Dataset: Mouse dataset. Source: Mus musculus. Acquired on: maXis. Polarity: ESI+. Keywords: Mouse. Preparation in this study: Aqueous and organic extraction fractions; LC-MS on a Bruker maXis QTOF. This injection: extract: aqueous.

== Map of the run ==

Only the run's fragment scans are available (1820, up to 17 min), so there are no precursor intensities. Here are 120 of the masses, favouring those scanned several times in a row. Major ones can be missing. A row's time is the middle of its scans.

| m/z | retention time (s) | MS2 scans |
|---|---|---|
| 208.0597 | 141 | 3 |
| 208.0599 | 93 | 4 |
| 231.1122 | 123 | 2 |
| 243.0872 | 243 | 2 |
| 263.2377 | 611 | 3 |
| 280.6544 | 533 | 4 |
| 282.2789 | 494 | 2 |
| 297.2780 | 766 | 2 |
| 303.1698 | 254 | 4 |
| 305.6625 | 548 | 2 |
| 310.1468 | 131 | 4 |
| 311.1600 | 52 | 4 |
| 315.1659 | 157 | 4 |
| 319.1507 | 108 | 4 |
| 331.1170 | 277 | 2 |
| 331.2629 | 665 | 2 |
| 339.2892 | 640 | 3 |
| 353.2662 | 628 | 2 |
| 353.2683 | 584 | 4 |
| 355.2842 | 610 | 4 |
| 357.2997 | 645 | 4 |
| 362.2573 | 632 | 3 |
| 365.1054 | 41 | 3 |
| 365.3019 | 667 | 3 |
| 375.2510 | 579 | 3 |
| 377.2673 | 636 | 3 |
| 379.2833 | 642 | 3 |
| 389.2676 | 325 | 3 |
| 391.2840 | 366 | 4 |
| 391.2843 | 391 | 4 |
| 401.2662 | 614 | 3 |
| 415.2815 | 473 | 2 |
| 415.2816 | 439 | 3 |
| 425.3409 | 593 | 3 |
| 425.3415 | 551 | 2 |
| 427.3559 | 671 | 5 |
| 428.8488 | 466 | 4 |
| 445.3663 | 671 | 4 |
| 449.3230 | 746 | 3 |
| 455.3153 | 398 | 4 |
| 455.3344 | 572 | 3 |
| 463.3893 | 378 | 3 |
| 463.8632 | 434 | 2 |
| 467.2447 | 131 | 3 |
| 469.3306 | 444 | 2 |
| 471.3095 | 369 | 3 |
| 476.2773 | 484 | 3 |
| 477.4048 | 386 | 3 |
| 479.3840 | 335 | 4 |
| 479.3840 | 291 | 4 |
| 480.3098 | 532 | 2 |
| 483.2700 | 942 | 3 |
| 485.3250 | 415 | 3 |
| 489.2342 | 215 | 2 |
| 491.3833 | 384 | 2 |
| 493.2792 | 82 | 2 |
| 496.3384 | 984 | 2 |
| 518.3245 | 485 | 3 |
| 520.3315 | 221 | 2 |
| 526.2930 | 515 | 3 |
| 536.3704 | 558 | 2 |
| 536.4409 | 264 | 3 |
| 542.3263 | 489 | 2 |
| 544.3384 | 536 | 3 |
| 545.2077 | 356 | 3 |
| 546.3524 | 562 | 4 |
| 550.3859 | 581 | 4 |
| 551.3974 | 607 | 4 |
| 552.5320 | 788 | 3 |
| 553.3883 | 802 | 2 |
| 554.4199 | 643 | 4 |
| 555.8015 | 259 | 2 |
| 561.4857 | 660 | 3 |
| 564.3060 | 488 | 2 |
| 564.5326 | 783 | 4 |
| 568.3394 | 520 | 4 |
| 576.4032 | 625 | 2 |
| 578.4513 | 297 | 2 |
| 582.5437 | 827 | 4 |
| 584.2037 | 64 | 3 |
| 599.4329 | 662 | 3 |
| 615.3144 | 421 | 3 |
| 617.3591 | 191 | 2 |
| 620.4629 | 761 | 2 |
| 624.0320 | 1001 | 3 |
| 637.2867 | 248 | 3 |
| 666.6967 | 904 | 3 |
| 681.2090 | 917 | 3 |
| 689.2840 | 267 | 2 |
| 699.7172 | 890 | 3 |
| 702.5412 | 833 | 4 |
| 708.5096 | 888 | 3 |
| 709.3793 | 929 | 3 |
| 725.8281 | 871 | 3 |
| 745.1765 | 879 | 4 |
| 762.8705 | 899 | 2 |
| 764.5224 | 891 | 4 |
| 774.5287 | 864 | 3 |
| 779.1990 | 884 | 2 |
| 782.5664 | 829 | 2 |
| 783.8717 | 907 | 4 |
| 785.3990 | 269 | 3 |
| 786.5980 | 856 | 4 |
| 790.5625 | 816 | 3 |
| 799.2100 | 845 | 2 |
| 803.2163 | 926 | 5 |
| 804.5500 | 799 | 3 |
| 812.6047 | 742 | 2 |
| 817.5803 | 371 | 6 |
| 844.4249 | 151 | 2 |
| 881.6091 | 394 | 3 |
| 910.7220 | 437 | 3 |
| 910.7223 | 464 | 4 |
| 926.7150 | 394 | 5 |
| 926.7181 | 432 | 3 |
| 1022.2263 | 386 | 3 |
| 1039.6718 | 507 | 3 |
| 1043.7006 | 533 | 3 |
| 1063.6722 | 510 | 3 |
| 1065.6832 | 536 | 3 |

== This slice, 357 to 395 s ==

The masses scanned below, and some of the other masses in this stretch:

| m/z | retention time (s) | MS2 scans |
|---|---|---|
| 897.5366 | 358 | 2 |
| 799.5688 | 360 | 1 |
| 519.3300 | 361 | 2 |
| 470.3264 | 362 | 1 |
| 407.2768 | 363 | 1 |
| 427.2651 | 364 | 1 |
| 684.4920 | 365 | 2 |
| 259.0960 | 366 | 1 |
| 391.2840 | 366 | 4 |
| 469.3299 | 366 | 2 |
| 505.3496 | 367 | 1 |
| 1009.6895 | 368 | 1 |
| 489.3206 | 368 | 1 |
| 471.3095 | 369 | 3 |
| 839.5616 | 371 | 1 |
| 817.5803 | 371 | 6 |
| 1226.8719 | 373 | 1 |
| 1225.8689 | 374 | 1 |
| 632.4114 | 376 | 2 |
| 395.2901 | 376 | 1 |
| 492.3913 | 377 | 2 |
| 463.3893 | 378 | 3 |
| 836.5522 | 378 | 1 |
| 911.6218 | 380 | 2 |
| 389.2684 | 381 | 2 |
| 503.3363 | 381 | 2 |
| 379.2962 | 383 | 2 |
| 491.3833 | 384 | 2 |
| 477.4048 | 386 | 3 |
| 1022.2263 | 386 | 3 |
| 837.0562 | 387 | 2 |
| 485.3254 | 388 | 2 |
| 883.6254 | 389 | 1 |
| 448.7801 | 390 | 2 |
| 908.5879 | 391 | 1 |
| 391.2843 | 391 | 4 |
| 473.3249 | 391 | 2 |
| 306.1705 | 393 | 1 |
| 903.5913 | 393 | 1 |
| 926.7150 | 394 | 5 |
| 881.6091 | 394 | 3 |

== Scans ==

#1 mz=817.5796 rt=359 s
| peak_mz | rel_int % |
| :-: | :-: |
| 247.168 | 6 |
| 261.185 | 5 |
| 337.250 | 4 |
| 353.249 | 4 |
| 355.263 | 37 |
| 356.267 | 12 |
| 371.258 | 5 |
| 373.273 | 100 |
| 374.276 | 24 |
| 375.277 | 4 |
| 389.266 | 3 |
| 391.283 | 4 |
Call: Ion formula C48H81O10+; adduct and structure open.
Fragment ions: 391.283: C24H39O4+; 373.273: C24H37O3+; 371.258: C24H35O3+; 355.263: C24H35O2+; 261.185: C17H25O2+; 247.168: C16H23O2+

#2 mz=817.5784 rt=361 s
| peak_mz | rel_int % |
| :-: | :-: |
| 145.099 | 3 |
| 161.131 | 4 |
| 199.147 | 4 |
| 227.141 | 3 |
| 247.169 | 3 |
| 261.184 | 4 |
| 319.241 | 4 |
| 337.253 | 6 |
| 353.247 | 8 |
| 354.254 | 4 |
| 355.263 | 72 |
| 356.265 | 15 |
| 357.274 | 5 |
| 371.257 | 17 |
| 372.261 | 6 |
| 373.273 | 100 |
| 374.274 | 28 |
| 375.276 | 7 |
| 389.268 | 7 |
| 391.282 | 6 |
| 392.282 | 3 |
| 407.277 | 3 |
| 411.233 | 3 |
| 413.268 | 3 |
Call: Tentative composition C48H81O10+.
Fragment ions: 391.282: C24H39O4+; 389.268: C24H37O4+; 373.273: C24H37O3+; 371.257: C24H35O3+; 355.263: C24H35O2+; 353.247: C24H33O2+; 337.253: C24H33O+; 319.241: C24H31+; 261.184: C17H25O2+; 199.147: C15H19+

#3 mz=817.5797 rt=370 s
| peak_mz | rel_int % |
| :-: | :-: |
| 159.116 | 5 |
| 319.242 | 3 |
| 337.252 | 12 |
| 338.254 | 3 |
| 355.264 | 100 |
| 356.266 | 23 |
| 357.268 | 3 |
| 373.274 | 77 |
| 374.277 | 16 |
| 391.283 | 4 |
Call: Ion formula C48H81O10+; adduct and structure open.
Fragment ions: 373.274: C24H37O3+; 355.264: C24H35O2+; 337.252: C24H33O+; 159.116: C12H15+

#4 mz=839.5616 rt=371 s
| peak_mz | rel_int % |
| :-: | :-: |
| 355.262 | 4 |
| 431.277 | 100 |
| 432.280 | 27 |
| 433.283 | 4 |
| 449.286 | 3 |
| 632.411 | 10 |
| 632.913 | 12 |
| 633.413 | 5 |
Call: Ion formula C48H80NaO10+; adduct and structure open.
Fragment ions: 633.413: C38H58NaO6+; 355.262: C24H35O2+

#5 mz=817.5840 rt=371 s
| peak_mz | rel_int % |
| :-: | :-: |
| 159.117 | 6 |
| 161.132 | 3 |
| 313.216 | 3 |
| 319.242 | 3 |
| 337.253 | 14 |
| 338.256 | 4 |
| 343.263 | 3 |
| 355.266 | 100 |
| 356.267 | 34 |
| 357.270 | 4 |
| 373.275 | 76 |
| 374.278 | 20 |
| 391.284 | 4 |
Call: Ion formula C48H81O10+; adduct and structure open.

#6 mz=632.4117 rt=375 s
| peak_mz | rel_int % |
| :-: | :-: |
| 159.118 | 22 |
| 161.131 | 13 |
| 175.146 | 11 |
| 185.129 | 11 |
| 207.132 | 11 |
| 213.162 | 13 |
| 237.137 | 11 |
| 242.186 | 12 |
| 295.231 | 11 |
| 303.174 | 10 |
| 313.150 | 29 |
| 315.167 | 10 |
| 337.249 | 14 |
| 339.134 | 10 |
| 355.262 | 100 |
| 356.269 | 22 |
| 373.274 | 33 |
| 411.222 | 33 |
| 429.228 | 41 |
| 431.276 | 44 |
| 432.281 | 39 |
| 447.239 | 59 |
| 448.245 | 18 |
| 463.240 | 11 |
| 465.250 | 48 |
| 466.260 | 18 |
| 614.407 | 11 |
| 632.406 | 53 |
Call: Small ions: 161.131 C12H17+. No formula scored well. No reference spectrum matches.

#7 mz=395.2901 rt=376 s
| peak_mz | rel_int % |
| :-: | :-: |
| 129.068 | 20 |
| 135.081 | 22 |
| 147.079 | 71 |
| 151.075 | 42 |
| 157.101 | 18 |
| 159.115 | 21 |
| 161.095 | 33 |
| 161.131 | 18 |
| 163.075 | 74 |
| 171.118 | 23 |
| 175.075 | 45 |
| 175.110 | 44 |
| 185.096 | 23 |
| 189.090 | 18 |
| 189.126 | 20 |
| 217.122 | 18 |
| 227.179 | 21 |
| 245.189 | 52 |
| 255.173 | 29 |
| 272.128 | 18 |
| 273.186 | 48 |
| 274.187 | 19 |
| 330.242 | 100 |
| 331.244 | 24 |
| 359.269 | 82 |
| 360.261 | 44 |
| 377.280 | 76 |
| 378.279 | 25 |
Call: Formula C22H38N2O4 ([M+H]+), rings plus double bonds: 5. No structure assigned.
Fragment ions: 377.280: C22H37N2O3+; 359.269: C22H35N2O2+; 330.242: C21H32NO2+; 245.189: C17H25O+; 217.122: C14H17O2+; 189.126: C13H17O+; 189.090: C12H13O2+; 185.096: C13H13O+; 175.110: C12H15O+; 175.075: C11H11O2+; 163.075: C10H11O2+; 161.131: C12H17+; 161.095: C11H13O+; 157.101: C12H13+; 151.075: C9H11O2+; 147.079: C10H11O+

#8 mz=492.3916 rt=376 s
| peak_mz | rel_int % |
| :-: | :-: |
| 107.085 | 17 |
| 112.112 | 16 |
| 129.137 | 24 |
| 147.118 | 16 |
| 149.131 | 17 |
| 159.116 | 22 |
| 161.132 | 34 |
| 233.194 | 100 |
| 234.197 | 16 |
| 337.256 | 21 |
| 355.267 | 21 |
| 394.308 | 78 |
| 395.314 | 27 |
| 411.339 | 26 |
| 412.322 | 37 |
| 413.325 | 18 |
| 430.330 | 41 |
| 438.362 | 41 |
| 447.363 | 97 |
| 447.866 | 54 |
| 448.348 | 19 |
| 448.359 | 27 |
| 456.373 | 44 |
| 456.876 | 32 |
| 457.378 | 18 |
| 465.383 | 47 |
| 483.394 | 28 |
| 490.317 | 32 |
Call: Small ions: 161.132 C12H17+, 159.116 C12H15+, 129.137 C7H17N2+, 112.112 C7H14N+, 107.085 C8H11+. No formula scored well. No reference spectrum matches.

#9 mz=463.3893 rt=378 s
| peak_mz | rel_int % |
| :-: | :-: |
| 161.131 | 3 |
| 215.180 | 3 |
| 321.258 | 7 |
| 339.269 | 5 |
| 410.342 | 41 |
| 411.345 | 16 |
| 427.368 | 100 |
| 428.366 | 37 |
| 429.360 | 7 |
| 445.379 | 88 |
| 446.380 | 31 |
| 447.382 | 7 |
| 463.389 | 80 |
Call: Likely formula C28H50N2O3 ([M+H]+, ion C28H51N2O3+).
Fragment ions: 463.389: C28H51N2O3+ (precursor); 445.379: C28H49N2O2+; 427.368: C28H47N2O+; 410.342: C28H44NO+

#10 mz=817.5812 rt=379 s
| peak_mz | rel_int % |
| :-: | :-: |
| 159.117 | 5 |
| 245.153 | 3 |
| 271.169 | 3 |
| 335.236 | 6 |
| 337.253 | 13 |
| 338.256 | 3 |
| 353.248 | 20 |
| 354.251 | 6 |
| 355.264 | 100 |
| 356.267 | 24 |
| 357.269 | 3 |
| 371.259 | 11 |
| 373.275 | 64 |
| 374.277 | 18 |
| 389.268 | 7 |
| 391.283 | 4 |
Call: Ion formula C48H81O10+; adduct and structure open.

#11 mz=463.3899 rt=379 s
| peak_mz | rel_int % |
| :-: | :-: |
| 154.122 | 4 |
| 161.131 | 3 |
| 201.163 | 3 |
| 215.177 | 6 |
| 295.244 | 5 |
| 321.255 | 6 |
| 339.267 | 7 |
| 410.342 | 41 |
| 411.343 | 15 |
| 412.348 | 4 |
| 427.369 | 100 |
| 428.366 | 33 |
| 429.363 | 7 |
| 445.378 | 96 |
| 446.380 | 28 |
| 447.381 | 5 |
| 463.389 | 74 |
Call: Likely formula C28H50N2O3 ([M+H]+, ion C28H51N2O3+). Class: Steroids and steroid derivatives.
Fragment ions: 463.389: C28H51N2O3+ (precursor); 445.378: C28H49N2O2+; 427.369: C28H47N2O+; 410.342: C28H44NO+; 215.177: C16H23+

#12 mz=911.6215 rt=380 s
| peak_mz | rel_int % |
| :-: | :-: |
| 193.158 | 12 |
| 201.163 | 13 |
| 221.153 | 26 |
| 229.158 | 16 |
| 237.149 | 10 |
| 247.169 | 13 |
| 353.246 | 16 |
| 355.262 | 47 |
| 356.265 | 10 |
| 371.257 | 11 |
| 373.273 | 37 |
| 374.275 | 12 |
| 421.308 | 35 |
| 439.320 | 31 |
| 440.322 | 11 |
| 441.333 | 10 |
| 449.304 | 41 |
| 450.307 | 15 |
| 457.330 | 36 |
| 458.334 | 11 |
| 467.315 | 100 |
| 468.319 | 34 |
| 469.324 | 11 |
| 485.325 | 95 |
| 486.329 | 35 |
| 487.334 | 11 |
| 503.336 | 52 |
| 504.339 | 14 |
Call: No formula scored well. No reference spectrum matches.

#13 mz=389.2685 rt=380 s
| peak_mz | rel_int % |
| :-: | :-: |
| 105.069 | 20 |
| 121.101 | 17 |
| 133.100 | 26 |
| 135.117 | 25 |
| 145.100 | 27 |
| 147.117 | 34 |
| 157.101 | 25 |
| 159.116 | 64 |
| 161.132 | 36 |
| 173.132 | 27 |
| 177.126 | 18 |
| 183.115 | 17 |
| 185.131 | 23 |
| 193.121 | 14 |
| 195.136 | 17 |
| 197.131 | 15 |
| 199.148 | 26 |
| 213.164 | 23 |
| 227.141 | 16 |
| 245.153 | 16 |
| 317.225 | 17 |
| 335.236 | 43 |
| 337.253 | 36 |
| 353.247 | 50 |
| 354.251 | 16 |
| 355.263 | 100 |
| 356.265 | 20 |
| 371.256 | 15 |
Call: Ion formula C24H37O4+; adduct and structure open.
Fragment ions: 371.256: C24H35O3+; 353.247: C24H33O2+; 335.236: C24H31O+; 317.225: C24H29+; 245.153: C16H21O2+; 227.141: C16H19O+; 213.164: C16H21+; 199.148: C15H19+; 197.131: C15H17+; 195.136: C12H19O2+; 193.121: C12H17O2+; 185.131: C14H17+; 183.115: C14H15+; 177.126: C12H17O+; 173.132: C13H17+; 161.132: C12H17+; 159.116: C12H15+; 157.101: C12H13+; 147.117: C11H15+; 145.100: C11H13+; 135.117: C10H15+; 133.100: C10H13+; 121.101: C9H13+; 105.069: C8H9+

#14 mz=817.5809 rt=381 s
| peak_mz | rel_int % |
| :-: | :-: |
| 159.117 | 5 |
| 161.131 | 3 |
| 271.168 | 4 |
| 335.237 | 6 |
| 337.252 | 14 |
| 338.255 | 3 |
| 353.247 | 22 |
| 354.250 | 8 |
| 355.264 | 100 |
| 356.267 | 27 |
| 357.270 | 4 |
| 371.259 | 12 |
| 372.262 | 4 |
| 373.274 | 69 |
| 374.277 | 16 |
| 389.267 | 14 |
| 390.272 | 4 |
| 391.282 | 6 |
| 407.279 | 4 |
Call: Ion formula C48H81O10+; adduct and structure open.

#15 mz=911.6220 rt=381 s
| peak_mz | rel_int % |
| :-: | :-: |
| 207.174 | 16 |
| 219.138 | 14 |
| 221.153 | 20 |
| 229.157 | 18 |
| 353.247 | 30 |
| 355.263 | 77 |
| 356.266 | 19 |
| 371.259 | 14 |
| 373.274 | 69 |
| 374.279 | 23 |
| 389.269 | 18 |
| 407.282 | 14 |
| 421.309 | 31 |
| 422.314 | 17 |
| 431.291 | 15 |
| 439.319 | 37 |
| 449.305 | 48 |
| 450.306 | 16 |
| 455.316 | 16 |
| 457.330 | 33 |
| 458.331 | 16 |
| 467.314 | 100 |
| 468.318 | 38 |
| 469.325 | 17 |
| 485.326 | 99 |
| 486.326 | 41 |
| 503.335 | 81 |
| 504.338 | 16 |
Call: No formula scored well. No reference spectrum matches.

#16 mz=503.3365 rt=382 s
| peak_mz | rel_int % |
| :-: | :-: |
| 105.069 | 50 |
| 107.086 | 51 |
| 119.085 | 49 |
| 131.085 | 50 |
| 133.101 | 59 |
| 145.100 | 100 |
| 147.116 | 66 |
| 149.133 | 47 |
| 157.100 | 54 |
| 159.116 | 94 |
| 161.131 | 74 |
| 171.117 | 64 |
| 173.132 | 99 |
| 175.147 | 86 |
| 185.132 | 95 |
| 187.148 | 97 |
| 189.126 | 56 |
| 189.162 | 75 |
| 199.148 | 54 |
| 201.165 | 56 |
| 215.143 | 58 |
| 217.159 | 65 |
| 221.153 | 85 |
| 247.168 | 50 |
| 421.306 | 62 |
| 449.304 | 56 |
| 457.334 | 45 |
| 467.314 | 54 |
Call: [M+H]+ of C30H46O6. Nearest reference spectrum ilexgeninA, CC1CCC2(C(=O)O)CCC3(C)C(=CCC4C5(C)CCC(O)C(C)(C(=O)O)C5CCC43C)C2C1(C)O; the fit is partial, so an isomer is as likely.
Fragment ions: 467.314: C30H43O4+; 247.168: C16H23O2+; 221.153: C14H21O2+; 199.148: C15H19+; 187.148: C14H19+; 185.132: C14H17+; 175.147: C13H19+; 173.132: C13H17+; 171.117: C13H15+; 161.131: C12H17+; 159.116: C12H15+; 157.100: C12H13+; 149.133: C11H17+; 147.116: C11H15+; 145.100: C11H13+; 133.101: C10H13+; 131.085: C10H11+; 119.085: C9H11+; 107.086: C8H11+; 105.069: C8H9+

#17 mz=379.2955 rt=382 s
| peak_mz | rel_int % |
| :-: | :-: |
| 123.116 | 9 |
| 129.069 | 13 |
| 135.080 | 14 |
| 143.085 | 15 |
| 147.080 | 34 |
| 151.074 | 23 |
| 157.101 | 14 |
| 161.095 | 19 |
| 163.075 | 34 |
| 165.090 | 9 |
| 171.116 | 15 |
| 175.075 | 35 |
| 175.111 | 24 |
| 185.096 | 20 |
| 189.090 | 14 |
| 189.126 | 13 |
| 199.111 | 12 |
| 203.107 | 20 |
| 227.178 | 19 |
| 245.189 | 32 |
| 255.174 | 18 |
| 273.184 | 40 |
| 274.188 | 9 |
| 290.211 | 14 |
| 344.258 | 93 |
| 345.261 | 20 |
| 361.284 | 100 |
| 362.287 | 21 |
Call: Tentative composition C22H39N2O3+.
Fragment ions: 361.284: C22H37N2O2+; 344.258: C22H34NO2+; 290.211: C18H28NO2+; 245.189: C17H25O+; 203.107: C13H15O2+; 199.111: C14H15O+; 189.126: C13H17O+; 189.090: C12H13O2+; 185.096: C13H13O+; 175.111: C12H15O+; 175.075: C11H11O2+; 171.116: C13H15+; 165.090: C10H13O2+; 163.075: C10H11O2+; 161.095: C11H13O+; 157.101: C12H13+; 151.074: C9H11O2+; 147.080: C10H11O+; 143.085: C11H11+; 135.080: C9H11O+; 129.069: C10H9+; 123.116: C9H15+

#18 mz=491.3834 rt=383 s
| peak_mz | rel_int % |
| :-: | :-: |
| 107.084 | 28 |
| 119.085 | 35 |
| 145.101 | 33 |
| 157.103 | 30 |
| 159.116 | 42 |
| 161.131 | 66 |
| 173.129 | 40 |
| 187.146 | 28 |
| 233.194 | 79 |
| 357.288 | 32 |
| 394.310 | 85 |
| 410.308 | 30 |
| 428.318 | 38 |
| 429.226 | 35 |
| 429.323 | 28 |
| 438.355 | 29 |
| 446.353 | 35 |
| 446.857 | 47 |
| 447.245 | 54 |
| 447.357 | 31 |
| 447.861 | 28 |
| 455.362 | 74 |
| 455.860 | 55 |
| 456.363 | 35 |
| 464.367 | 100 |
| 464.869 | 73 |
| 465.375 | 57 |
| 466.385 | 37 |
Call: Neutral losses: 2 H2O to 455.362. Small ions: 159.116 C12H15+, 145.101 C11H13+, 119.085 C9H11+. No formula scored well. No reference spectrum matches.

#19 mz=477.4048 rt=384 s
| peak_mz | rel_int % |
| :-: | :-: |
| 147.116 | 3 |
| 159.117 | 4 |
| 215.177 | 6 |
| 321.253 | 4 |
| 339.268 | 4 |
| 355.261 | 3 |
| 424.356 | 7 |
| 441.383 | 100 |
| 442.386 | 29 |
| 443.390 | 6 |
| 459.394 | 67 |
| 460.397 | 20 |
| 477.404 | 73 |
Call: Likely formula C29H52N2O3 ([M+H]+, ion C29H53N2O3+).
Candidates for C29H52N2O3 [M+H]+, with the chance of each: 11% CC(CCC(=O)NCCCCCN)C1CCC2C3CCC4CC(O)CCC4(C)C3CC(O)C12C (in silico); 89% something else
Fragment ions: 477.404: C29H53N2O3+ (precursor); 459.394: C29H51N2O2+; 441.383: C29H49N2O+; 424.356: C29H46NO+; 321.253: C19H33N2O2+; 215.177: C16H23+

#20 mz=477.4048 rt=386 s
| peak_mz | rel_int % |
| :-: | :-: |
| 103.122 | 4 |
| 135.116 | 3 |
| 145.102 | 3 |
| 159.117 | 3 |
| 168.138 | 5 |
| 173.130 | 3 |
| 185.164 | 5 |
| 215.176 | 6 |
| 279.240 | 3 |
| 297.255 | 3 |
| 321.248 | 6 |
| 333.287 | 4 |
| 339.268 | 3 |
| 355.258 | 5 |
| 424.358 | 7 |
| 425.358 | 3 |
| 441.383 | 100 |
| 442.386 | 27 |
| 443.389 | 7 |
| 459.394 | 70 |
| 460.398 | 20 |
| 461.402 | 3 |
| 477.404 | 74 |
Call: Likely formula C29H52N2O3 ([M+H]+, ion C29H53N2O3+). Class: Steroids and steroid derivatives.
Candidates for C29H52N2O3 [M+H]+, with the chance of each: 11% CC(CCC(=O)NCCCCCN)C1CCC2C3CCC4CC(O)CCC4(C)C3CC(O)C12C (in silico); 89% something else
Fragment ions: 477.404: C29H53N2O3+ (precursor); 459.394: C29H51N2O2+; 441.383: C29H49N2O+; 424.358: C29H46NO+; 185.164: C10H21N2O+; 168.138: C10H18NO+; 103.122: C5H15N2+

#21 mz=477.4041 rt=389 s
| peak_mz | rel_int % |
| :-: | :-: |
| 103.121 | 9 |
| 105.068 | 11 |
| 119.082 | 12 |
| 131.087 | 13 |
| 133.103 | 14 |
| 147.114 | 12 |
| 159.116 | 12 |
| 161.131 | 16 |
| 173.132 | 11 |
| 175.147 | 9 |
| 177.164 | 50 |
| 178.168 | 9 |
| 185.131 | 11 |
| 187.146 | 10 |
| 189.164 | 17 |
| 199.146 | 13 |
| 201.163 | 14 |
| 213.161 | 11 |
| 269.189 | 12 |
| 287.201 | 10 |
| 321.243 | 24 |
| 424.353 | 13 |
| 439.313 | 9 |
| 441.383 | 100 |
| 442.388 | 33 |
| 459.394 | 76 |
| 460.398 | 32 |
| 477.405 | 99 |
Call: Likely formula C29H52N2O3 ([M+H]+, ion C29H53N2O3+).
Candidates for C29H52N2O3 [M+H]+, with the chance of each: 10% CCC1C(O)C2C3CCC(C(C)CCC(=O)NCCCN)C3(C)CCC2C2(C)CCC(O)CC12; 5% CC(CCC(=O)NCCCCCN)C1CCC2C3CC(O)C4CC(O)CCC4(C)C3CCC12C (in silico); 85% something else
Fragment ions: 477.405: C29H53N2O3+ (precursor); 459.394: C29H51N2O2+; 441.383: C29H49N2O+; 424.353: C29H46NO+; 321.243: C20H33O3+; 201.163: C15H21+; 199.146: C15H19+; 189.164: C14H21+; 187.146: C14H19+; 185.131: C14H17+; 177.164: C13H21+; 175.147: C13H19+; 173.132: C13H17+; 161.131: C12H17+; 159.116: C12H15+

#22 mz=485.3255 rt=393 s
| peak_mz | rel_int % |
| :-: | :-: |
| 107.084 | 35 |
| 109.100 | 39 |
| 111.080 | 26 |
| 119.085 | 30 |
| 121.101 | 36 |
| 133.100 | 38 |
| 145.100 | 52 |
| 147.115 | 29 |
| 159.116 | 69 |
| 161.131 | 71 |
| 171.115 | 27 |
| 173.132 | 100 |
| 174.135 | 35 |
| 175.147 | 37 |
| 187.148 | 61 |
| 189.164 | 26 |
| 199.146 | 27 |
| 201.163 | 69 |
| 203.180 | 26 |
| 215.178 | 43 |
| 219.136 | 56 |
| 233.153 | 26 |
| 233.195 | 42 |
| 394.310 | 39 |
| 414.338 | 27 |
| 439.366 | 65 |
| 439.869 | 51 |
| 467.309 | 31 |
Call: Ion formula C30H45O5+; adduct and structure open.
Fragment ions: 233.153: C15H21O2+; 215.178: C16H23+; 203.180: C15H23+; 201.163: C15H21+; 189.164: C14H21+; 187.148: C14H19+; 175.147: C13H19+; 173.132: C13H17+; 171.115: C13H15+; 161.131: C12H17+; 159.116: C12H15+; 147.115: C11H15+; 145.100: C11H13+; 133.100: C10H13+; 121.101: C9H13+; 119.085: C9H11+; 111.080: C7H11O+; 109.100: C8H13+; 107.084: C8H11+

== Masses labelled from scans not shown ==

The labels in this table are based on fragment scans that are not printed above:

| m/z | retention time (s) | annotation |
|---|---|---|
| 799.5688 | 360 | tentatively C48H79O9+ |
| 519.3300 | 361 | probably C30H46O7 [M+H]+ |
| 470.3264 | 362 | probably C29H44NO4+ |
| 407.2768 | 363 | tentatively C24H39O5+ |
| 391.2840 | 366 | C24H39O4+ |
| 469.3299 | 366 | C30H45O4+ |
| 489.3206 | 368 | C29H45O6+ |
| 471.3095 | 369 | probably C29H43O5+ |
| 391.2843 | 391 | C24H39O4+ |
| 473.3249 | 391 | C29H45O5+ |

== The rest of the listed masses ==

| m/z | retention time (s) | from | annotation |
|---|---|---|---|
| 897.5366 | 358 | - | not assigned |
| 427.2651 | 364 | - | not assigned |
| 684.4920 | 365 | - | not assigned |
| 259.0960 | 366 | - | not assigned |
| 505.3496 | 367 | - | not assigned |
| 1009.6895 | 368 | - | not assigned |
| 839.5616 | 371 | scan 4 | C48H80NaO10+ |
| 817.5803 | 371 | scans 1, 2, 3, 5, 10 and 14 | C48H81O10+ |
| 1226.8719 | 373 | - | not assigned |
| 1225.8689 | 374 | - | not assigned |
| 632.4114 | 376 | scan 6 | not assigned |
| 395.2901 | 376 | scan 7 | probably C22H38N2O4 [M+H]+ |
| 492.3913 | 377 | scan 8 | not assigned |
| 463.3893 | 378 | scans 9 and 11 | probably C28H50N2O3 [M+H]+ |
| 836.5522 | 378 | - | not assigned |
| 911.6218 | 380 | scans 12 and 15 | not assigned |
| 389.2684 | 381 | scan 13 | C24H37O4+ |
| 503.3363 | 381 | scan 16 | tentatively ilexgeninA or an isomer, C30H46O6 [M+H]+ |
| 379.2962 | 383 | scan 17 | tentatively C22H39N2O3+ |
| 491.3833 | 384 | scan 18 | not assigned |
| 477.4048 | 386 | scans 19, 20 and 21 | probably C29H52N2O3 [M+H]+ |
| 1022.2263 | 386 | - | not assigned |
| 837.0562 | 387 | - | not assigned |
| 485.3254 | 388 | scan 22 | C30H45O5+ |
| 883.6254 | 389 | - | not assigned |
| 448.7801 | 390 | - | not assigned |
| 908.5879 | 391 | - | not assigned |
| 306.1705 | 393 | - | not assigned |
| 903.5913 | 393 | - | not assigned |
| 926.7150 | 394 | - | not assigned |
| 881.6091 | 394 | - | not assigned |